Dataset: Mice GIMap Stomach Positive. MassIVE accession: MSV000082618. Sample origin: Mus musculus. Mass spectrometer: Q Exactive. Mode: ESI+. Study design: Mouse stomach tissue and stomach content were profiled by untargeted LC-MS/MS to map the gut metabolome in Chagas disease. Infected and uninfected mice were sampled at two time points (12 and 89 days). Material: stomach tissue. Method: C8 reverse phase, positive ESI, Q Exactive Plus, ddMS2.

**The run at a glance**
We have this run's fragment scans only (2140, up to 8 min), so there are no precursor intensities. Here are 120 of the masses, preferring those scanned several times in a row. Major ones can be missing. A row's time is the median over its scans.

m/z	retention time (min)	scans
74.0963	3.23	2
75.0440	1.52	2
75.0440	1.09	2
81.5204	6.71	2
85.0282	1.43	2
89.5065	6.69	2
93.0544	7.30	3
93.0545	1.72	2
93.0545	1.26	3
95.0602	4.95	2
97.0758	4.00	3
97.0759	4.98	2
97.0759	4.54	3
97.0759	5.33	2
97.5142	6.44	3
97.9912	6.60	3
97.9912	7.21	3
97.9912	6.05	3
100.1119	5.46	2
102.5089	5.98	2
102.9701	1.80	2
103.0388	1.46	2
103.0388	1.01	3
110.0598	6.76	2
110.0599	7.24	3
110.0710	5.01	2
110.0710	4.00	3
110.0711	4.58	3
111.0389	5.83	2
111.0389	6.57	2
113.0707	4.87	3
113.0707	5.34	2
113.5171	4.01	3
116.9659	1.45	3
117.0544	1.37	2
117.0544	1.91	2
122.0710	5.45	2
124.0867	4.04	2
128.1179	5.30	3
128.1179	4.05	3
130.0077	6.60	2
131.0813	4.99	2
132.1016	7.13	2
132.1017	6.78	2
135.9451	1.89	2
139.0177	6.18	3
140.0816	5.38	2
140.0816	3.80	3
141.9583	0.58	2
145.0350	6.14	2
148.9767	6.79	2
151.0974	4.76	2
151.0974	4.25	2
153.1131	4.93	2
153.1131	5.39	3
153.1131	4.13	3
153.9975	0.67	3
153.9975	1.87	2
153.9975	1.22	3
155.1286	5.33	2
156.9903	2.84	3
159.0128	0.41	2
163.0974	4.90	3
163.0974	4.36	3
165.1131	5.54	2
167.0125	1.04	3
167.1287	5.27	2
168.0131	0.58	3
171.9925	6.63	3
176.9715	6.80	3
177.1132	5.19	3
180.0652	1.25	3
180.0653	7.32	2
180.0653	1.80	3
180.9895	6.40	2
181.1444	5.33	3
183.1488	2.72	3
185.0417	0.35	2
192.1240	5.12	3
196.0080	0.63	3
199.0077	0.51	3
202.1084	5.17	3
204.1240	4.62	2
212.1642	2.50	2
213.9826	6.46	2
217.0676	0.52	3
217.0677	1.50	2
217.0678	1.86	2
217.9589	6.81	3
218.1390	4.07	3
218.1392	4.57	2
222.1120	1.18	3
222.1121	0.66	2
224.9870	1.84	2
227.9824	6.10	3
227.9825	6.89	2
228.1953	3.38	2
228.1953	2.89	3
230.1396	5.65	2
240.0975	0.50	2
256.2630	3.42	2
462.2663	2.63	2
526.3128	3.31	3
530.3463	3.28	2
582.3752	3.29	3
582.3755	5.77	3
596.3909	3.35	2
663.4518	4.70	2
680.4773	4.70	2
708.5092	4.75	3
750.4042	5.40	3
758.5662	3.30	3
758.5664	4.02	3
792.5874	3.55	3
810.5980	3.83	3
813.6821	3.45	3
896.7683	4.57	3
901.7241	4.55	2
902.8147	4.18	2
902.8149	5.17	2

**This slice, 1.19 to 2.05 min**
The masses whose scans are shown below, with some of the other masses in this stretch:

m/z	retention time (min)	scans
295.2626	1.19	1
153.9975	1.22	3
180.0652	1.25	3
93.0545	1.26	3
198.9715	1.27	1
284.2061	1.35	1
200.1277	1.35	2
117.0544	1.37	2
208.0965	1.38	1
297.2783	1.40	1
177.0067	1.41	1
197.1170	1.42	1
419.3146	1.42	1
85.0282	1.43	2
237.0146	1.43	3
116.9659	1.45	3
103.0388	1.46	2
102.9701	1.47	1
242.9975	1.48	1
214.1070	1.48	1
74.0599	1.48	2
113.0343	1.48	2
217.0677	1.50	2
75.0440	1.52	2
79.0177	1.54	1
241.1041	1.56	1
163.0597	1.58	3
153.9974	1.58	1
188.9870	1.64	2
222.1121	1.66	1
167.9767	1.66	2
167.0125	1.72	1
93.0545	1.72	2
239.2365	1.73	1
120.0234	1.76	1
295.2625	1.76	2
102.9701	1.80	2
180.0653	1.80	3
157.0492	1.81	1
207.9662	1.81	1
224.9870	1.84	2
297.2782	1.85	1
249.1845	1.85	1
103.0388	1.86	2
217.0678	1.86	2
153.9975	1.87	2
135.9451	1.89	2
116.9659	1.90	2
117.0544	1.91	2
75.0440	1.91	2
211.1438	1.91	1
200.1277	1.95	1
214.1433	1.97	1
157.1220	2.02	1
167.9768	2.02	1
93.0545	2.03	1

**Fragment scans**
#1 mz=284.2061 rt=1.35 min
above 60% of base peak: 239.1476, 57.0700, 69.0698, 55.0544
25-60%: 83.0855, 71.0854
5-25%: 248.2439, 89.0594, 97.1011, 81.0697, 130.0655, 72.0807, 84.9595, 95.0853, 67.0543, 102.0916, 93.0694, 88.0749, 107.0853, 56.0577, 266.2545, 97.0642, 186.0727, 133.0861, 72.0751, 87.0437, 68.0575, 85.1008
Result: Tentative composition C12H30NO6+. This spectrum alone may not be enough to confirm it. Estimated probability 0.81.
Fragment ions: 55.0544 = C4H7+; 57.0700 = C4H9+; 67.0543 = C5H7+; 69.0698 = C5H9+; 71.0854 = C5H11+; 81.0697 = C6H9+; 83.0855 = C6H11+; 85.1008 = C6H13+; 87.0437 = C4H7O2+; 89.0594 = C4H9O2+; 93.0694 = C7H9+; 95.0853 = C7H11+; 97.0642 = C6H9O+; 97.1011 = C7H13+; 107.0853 = C8H11+; 133.0861 = C6H13O3+; 239.1476 = C10H23O6+ (loss of C2H7N)

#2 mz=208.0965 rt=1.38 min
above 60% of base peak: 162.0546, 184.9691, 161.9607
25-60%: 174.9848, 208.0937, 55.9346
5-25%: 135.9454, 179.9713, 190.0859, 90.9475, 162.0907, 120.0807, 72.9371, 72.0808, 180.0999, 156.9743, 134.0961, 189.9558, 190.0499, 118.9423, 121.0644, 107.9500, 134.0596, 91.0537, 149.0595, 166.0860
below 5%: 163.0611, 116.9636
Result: Tentative composition C11H14NO3+. Much of the strong signal is not assigned to this ion.

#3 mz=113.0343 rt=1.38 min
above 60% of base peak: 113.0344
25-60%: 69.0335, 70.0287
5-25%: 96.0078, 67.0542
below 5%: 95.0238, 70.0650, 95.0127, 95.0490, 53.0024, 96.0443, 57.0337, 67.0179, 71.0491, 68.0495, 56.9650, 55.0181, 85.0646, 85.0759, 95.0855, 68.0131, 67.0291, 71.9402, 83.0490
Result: Ion formula C4H5N2O2+; adduct and structure open. Estimated probability 1.00. Class: Diazines.
Fragment ions: 53.0024 = C3HO+ (loss of CH4N2O); 57.0337 = C3H5O+ (loss of CN2O); 70.0287 = C3H4NO+ (loss of HNCO); 95.0238 = C4H3N2O+ (loss of H2O); 96.0078 = C4H2NO2+ (loss of NH3); 113.0344 = C4H5N2O2+ (precursor)

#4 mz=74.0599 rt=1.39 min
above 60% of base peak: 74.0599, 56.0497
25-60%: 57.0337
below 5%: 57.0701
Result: Tentatively Aminoacetone, CC(=O)CN (C3H7NO, [M+H]+). Estimated probability 0.52.
Possible structures for C3H7NO [M+H]+ (probability): Aminoacetone, CC(=O)CN 0.52; none of these 0.48
Fragment ions: 56.0497 = C3H6N+ (loss of H2O); 57.0337 = C3H5O+ (loss of NH3); 74.0599 = C3H8NO+ (precursor)

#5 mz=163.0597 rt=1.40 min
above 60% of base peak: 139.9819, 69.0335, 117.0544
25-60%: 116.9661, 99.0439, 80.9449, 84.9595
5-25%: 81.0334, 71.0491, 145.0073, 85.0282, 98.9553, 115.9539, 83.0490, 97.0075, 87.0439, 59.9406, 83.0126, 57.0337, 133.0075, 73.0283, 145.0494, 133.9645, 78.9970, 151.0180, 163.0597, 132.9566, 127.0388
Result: Ion formula C6H11O5+; adduct and structure open. Estimated probability 0.96.
Fragment ions: 57.0337 = C3H5O+; 69.0335 = C4H5O+ (loss of C2H6O4); 71.0491 = C4H7O+ (loss of C2H4O4); 73.0283 = C3H5O2+ (loss of C3H6O3); 81.0334 = C5H5O+; 83.0126 = C4H3O2+; 83.0490 = C5H7O+ (loss of CH4O4); 85.0282 = C4H5O2+ (loss of C2H6O3); 87.0439 = C4H7O2+ (loss of C2H4O3); 99.0439 = C5H7O2+ (loss of CH2O2 + H2O); 117.0544 = C5H9O3+ (loss of CH2O2); 127.0388 = C6H7O3+ (loss of 2 H2O); 145.0494 = C6H9O4+ (loss of H2O); 163.0597 = C6H11O5+ (precursor)

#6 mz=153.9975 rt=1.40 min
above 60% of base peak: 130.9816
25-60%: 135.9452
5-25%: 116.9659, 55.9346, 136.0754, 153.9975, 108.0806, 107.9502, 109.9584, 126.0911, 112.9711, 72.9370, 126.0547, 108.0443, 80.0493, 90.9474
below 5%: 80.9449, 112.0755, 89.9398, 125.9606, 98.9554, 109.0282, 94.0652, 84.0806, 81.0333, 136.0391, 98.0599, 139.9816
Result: Not annotated.

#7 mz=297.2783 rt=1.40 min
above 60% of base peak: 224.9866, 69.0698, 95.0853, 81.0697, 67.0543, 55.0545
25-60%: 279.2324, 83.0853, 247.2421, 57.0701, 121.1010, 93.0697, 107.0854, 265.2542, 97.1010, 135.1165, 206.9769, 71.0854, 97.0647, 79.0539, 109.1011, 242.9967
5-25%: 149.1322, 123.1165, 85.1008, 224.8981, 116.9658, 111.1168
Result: Ion formula C19H37O2+; adduct and structure open. Estimated probability 0.93.
Fragment ions: 55.0545 = C4H7+; 57.0701 = C4H9+; 67.0543 = C5H7+; 69.0698 = C5H9+; 71.0854 = C5H11+; 79.0539 = C6H7+; 81.0697 = C6H9+; 83.0853 = C6H11+; 85.1008 = C6H13+; 93.0697 = C7H9+; 95.0853 = C7H11+; 97.0647 = C6H9O+; 97.1010 = C7H13+; 107.0854 = C8H11+; 109.1011 = C8H13+; 111.1168 = C8H15+; 121.1010 = C9H13+; 123.1165 = C9H15+; 135.1165 = C10H15+; 149.1322 = C11H17+; 247.2421 = C18H31+

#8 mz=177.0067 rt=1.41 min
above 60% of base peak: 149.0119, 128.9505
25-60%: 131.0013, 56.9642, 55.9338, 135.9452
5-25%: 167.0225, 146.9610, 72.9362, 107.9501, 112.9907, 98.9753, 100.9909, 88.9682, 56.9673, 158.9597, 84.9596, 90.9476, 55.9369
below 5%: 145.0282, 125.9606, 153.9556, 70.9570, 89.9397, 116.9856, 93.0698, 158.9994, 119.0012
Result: Reads as inorganic or metal-containing ion. Estimated probability 0.80.

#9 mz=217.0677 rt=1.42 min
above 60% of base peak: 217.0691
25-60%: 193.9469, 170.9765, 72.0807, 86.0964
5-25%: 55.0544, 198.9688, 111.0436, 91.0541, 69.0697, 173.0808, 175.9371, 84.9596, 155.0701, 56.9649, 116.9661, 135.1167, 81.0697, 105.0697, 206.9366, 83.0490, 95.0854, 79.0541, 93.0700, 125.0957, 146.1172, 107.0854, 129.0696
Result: Fragments with one fitting formula: 129.0696 C10H9+, 105.0697 C8H9+, 93.0700 C7H9+, 91.0541 C7H7+, 79.0541 C6H7+, 55.0544 C4H7+. Possible markers: 91.0541 (benzyl or tropylium).

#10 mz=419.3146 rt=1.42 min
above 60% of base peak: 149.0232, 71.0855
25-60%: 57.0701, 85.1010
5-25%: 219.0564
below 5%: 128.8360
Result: Likely formula C26H42O4 ([M+H]+, ion C26H43O4+). Estimated probability 0.98. Class: Benzene and substituted derivatives.
Fragment ions: 57.0701 = C4H9+; 71.0855 = C5H11+; 85.1010 = C6H13+; 149.0232 = C8H5O3+

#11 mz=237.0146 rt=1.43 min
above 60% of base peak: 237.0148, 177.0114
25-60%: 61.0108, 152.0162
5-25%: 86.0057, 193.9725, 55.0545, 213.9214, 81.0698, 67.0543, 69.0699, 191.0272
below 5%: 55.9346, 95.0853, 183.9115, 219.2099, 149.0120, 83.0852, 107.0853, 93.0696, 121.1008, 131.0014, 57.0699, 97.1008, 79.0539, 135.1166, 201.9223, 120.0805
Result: Tentatively 2-(4,5-dihydro-1,3-thiazol-2-yl)-1,3-benzothiazol-6-ol, Oc1ccc2nc(C3=NCCS3)sc2c1 (C10H8N2OS2, [M+H]+). Estimated probability 0.52. Class: Benzothiazoles.
Possible structures for C10H8N2OS2 [M+H]+ (probability): 2-(4,5-dihydro-1,3-thiazol-2-yl)-1,3-benzothiazol-6-ol, Oc1ccc2nc(C3=NCCS3)sc2c1 0.52; 2-(4,5-dihydro-1,3-thiazol-2-yl)-1,2-benzothiazol-3-one, O=c1c2ccccc2sn1C1=NCCS1 0.04; 2-(4,5-dihydro-1,3-thiazol-2-yl)-1,3-benzothiazol-4-ol, Oc1cccc2sc(C3=NCCS3)nc12 0.04; none of these 0.40
Fragment ions: 61.0108 = C2H5S+; 86.0057 = C3H4NS+; 152.0162 = C7H6NOS+ (loss of C3H3NS); 177.0114 = C8H5N2OS+ (loss of C2H4S); 191.0272 = C9H7N2OS+ (loss of CH2S); 237.0148 = C10H9N2OS2+ (precursor)

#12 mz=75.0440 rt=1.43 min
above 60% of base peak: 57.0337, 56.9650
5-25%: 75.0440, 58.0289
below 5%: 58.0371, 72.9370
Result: Likely formula C3H6O2 ([M+H]+, ion C3H7O2+). Estimated probability 0.97.
Possible structures (probability): propionate, CCC(=O)O as [M+H]+ 0.21; Reuterin, O=CCCO as [M+H]+ 0.13; Hydroxyacetone, CC(=O)CO as [M+H]+ 0.11; Glycerol, OCC(O)CO as [M+H-H2O]+ 0.05; none of these 0.50
Fragment ions: 57.0337 = C3H5O+ (loss of H2O); 75.0440 = C3H7O2+ (precursor)

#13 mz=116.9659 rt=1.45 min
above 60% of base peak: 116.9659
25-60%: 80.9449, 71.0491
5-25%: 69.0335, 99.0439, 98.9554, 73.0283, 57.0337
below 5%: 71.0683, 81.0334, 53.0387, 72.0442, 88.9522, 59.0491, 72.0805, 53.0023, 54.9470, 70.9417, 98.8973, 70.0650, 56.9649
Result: Mass differences fit H2O to 98.9554, 2 H2O to 80.9449.

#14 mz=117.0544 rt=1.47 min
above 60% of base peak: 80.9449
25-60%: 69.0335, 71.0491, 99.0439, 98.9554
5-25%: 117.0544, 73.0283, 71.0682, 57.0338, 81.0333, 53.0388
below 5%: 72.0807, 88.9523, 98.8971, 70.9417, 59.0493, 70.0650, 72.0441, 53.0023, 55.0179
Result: Ion formula C5H9O3+; adduct and structure open. Estimated probability 1.00.
Fragment ions: 53.0388 = C4H5+ (loss of CH2O2 + H2O); 57.0338 = C3H5O+ (loss of C2H4O2); 69.0335 = C4H5O+ (loss of CH4O2); 71.0491 = C4H7O+ (loss of CH2O2); 73.0283 = C3H5O2+ (loss of C2H4O); 81.0333 = C5H5O+ (loss of 2 H2O); 99.0439 = C5H7O2+ (loss of H2O); 117.0544 = C5H9O3+ (precursor)

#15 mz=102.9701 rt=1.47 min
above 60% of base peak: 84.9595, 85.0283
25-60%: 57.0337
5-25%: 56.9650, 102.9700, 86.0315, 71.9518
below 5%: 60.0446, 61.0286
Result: Mass differences fit H2O to 84.9595, CH2O2 to 56.9650.

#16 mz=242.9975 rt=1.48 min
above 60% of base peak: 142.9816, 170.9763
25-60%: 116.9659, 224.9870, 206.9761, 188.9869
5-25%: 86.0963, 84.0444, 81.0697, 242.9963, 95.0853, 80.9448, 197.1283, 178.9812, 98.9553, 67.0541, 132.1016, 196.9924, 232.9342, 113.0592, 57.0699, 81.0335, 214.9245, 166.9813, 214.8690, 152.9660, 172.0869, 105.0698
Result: Mass differences fit H2O to 224.9870, 2 H2O to 206.9761, CH2O2 + H2O to 178.9812, C6H10O5 to 80.9448. Fragments with one fitting formula: 81.0335 C5H5O+.

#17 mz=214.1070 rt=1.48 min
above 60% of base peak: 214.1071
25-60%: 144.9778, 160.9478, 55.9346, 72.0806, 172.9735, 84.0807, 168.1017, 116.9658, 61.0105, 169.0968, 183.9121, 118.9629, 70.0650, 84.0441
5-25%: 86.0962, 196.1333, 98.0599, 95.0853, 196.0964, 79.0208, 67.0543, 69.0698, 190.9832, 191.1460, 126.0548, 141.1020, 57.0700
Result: Likely formula C10H15NO4 ([M+H]+, ion C10H16NO4+).

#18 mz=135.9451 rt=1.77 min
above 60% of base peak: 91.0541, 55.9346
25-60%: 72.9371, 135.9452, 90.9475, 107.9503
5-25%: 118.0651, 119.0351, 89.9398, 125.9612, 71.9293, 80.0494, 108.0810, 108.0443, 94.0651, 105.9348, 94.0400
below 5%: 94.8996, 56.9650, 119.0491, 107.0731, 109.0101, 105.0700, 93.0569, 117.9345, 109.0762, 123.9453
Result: Mass differences fit CO to 107.9503, CH2O2 to 89.9398.

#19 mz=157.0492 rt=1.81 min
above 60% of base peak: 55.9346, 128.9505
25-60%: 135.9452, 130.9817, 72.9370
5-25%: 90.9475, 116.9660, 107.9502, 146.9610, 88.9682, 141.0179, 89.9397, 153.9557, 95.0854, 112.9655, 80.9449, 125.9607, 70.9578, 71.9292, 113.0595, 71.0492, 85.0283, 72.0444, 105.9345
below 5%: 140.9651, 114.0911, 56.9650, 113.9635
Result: Ion formula C7H9O4+; adduct and structure open. This ion alone may not settle the call. Much of the strong signal is not assigned to this ion.

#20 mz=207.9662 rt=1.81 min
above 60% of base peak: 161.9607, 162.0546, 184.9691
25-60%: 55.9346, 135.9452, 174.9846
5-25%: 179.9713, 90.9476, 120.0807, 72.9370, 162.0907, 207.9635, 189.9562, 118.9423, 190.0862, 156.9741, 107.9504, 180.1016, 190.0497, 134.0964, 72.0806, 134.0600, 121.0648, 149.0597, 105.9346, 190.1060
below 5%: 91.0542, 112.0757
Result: Mass differences fit H2O to 189.9562, CO to 179.9713, CH2O2 to 161.9607.

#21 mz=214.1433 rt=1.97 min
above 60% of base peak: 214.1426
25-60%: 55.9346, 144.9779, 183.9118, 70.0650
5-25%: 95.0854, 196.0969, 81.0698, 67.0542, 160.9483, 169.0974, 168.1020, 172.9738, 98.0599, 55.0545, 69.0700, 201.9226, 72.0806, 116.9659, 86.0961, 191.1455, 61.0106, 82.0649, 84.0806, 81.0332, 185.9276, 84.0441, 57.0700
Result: Tentative composition C11H20NO3+.

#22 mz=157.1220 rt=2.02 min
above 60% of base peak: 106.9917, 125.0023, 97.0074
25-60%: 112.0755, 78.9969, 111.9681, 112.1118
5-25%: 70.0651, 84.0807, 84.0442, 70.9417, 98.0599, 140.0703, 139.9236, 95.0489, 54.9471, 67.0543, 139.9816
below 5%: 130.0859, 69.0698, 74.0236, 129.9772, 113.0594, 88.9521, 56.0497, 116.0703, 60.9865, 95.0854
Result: Fragments with one fitting formula: 112.1118 C7H14N+, 112.0755 C6H10NO+, 98.0599 C5H8NO+, 84.0807 C5H10N+, 84.0442 C4H6NO+, 67.0543 C5H7+.

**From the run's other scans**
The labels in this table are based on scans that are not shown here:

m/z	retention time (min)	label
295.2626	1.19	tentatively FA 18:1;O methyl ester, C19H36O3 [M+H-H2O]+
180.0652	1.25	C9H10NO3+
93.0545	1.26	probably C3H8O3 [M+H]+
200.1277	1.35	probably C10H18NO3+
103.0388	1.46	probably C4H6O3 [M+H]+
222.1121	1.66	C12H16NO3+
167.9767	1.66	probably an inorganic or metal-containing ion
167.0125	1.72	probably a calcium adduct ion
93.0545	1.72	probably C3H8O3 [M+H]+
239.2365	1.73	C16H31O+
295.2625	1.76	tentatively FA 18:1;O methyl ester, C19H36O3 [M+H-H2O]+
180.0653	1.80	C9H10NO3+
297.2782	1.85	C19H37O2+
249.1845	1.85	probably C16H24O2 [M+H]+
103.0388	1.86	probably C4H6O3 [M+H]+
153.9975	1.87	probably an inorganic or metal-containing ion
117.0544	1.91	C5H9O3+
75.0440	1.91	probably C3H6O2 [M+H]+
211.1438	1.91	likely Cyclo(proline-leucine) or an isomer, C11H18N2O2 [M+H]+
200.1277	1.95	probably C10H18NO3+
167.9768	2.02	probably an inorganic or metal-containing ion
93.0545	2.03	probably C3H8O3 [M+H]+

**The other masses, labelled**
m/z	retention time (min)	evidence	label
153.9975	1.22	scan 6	unknown
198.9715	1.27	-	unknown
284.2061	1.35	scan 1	tentatively C12H30NO6+
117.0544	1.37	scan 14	C5H9O3+
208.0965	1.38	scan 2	tentatively C11H14NO3+ (the spectrum may be mixed)
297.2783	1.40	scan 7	C19H37O2+
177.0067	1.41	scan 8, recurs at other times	probably an inorganic or metal-containing ion (perhaps background, or a peak's tail)
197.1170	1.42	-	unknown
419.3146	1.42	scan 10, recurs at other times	probably C26H42O4 [M+H]+ (perhaps background, or a peak's tail)
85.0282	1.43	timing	probably [M+H-H2O]+ of the molecule that gives 103.0388 (C4H6O3)
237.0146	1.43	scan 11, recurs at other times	tentatively 2-(4,5-dihydro-1,3-thiazol-2-yl)-1,3-benzothiazol-6-ol, C10H8N2OS2 [M+H]+ (perhaps background, or a peak's tail)
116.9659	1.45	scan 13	unknown
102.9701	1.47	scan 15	unknown
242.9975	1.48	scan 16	unknown
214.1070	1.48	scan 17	probably C10H15NO4 [M+H]+
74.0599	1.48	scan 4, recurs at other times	tentatively Aminoacetone, C3H7NO [M+H]+ (perhaps background, or a peak's tail)
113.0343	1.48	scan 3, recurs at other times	C4H5N2O2+ (perhaps background, or a peak's tail)
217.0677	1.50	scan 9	unknown
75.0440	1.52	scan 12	probably C3H6O2 [M+H]+
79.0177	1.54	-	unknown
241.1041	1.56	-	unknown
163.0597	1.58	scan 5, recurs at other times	C6H11O5+ (perhaps background, or a peak's tail)
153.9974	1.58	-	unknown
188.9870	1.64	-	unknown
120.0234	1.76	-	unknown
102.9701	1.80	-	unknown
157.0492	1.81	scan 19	probably C7H9O4+ (the spectrum may be mixed)
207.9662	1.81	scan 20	unknown
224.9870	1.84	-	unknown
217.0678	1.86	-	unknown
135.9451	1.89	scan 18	unknown
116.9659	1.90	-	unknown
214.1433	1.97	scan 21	tentatively C11H20NO3+
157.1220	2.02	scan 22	unknown

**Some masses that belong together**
- At 1.46 min, 2 masses probably come from one molecule, C4H6O3: 103.0388 [M+H]+ and 85.0282 [M+H-H2O]+.